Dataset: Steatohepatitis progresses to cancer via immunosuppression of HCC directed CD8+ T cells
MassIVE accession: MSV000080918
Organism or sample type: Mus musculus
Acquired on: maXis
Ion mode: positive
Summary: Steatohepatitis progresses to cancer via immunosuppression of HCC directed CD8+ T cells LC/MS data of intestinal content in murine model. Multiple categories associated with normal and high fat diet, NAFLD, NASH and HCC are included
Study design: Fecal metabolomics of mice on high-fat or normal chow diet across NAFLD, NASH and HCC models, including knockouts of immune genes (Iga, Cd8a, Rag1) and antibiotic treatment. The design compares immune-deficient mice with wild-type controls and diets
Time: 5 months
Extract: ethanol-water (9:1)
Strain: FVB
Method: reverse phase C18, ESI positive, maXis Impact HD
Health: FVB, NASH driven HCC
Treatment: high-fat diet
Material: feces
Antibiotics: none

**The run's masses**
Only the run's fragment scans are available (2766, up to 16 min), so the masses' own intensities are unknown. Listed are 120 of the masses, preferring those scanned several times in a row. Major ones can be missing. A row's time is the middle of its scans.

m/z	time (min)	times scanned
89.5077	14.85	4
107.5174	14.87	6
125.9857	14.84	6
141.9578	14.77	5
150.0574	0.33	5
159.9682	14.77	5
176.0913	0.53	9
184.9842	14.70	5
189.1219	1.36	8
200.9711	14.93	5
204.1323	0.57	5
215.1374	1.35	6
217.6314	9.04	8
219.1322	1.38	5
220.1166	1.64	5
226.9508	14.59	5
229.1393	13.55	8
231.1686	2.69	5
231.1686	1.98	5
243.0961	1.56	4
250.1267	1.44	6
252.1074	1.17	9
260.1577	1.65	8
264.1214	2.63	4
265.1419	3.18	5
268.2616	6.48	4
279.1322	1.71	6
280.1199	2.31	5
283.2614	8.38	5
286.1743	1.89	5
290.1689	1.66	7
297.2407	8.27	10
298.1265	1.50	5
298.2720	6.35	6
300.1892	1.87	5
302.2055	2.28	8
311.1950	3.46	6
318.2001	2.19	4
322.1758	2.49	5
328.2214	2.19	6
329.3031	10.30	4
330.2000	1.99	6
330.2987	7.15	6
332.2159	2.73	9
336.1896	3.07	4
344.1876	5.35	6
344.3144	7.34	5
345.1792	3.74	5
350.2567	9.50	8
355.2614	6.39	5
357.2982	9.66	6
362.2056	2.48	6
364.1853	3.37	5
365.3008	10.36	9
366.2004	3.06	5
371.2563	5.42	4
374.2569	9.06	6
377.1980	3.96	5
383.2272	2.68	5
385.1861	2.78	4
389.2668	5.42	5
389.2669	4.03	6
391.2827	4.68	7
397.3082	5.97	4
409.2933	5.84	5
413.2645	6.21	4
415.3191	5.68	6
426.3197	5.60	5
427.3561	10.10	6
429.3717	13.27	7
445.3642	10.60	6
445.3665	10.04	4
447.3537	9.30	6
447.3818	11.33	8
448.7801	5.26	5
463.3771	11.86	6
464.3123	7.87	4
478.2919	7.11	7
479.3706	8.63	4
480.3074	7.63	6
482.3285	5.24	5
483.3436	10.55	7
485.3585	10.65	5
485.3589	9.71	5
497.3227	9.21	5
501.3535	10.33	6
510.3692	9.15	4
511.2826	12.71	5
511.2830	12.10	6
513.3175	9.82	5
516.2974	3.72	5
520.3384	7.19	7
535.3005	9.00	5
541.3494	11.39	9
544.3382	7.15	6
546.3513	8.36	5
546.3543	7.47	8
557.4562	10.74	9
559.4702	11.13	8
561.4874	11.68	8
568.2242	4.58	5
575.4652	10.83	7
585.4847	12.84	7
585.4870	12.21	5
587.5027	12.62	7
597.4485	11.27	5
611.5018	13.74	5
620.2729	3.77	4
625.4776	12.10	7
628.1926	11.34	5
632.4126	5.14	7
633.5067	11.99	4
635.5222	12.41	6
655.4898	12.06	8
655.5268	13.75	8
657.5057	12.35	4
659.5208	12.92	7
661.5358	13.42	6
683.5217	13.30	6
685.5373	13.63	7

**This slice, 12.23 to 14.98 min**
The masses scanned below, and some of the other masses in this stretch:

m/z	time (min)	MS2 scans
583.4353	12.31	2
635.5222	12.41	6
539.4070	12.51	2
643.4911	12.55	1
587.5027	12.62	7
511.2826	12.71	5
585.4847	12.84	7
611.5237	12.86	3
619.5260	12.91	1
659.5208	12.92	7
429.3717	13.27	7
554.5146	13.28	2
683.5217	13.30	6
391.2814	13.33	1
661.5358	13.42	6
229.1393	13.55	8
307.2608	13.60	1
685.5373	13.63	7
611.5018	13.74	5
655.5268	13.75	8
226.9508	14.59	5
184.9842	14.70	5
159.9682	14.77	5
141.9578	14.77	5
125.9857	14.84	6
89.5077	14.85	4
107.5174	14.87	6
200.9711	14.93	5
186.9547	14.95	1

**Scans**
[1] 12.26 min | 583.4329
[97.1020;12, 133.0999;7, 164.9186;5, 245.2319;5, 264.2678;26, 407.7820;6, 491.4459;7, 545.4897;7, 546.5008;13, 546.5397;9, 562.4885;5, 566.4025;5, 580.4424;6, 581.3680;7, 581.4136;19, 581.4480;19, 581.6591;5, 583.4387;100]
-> Tentative composition C37H59O5+. A better scan would help confirm this.

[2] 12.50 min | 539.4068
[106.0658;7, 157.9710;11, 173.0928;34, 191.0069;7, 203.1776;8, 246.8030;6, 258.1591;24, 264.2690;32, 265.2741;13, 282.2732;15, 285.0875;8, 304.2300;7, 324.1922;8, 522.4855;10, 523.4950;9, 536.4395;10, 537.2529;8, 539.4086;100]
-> Unknown.

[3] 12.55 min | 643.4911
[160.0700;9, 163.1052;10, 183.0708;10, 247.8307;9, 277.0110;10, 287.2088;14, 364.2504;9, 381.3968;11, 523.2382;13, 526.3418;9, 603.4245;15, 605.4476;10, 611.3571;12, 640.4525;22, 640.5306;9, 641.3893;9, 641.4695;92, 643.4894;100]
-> Tentative composition C38H68NaO6+. A better scan would help confirm this.

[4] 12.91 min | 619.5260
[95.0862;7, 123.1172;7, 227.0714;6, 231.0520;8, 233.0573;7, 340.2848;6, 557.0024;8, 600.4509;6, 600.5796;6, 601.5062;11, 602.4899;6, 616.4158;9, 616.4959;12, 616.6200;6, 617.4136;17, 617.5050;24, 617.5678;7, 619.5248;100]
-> Tentative composition C39H71O5+. A better scan would help confirm this.

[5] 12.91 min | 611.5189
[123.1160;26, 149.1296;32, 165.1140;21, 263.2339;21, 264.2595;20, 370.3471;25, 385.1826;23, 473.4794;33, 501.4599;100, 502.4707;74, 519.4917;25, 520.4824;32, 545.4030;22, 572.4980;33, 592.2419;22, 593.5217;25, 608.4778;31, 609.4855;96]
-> Tentative composition C37H71O6+. A better scan would help confirm this. Some main peaks are unassigned, so the spectrum may be mixed.

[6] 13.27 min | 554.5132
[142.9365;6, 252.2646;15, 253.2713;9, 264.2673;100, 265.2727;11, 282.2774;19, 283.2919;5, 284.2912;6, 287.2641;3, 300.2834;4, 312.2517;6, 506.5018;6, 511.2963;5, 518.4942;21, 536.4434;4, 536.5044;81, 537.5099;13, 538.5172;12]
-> Likely formula C34H67NO4 ([M+H]+, ion C34H68NO4+). Confidence 0.93.
Peaks: 264.2673 = C18H34N+; 282.2774 = C18H36NO+; 284.2912 = C18H38NO+; 312.2517 = C18H34NO3+; 518.4942 = C34H64NO2+ (loss of 2 H2O); 536.5044 = C34H66NO3+ (loss of H2O)

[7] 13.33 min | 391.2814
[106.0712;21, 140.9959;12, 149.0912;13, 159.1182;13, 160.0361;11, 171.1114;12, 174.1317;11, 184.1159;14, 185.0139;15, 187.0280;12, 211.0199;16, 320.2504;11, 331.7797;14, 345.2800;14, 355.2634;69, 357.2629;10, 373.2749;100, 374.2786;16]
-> Ranked ion formulas (unconfirmed): C24H39O4+, score 0.14. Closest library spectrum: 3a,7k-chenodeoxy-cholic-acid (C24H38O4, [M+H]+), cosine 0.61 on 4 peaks; too weak to name it.

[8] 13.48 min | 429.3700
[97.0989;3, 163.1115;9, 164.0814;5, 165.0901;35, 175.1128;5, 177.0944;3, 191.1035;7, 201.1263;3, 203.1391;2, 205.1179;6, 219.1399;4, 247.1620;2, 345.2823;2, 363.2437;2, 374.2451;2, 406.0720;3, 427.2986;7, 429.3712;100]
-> Ion formula C29H49O2+; adduct and structure open. Confidence 0.98.
Peaks: 163.1115 = C11H15O+; 165.0901 = C10H13O2+; 201.1263 = C14H17O+; 429.3712 = C29H49O2+ precursor

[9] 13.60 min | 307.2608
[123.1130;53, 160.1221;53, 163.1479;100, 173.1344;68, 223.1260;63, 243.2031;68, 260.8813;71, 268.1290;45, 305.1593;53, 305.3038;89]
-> Tentative composition C20H35O2+. A better scan would help confirm this.

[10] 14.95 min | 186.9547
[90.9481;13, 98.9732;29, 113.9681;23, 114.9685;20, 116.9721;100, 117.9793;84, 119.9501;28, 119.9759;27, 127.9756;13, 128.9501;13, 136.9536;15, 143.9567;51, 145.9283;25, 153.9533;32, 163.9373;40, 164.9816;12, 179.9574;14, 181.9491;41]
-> Likely inorganic or metal-containing ion. A better scan would help confirm this. Confidence 0.77.

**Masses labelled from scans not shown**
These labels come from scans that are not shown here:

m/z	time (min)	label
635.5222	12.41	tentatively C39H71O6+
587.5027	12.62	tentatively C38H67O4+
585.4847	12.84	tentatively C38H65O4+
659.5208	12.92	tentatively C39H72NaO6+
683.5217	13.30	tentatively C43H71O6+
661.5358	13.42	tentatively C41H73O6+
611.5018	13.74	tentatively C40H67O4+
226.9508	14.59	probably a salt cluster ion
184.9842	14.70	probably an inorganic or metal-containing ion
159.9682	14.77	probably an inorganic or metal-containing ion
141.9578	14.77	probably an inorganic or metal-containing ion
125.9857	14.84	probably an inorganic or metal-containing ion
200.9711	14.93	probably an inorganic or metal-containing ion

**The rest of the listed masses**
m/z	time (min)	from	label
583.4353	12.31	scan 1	tentatively C37H59O5+
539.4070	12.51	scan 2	unlabelled
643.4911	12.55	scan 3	tentatively C38H68NaO6+
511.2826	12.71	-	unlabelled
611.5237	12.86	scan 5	tentatively C37H71O6+ (the spectrum may be mixed)
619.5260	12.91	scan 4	tentatively C39H71O5+
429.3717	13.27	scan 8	C29H49O2+
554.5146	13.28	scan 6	probably C34H67NO4 [M+H]+
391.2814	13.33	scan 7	unlabelled
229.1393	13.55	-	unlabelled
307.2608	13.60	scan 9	tentatively C20H35O2+
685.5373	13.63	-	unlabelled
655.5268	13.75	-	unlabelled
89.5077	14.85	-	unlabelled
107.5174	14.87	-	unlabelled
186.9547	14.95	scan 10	probably an inorganic or metal-containing ion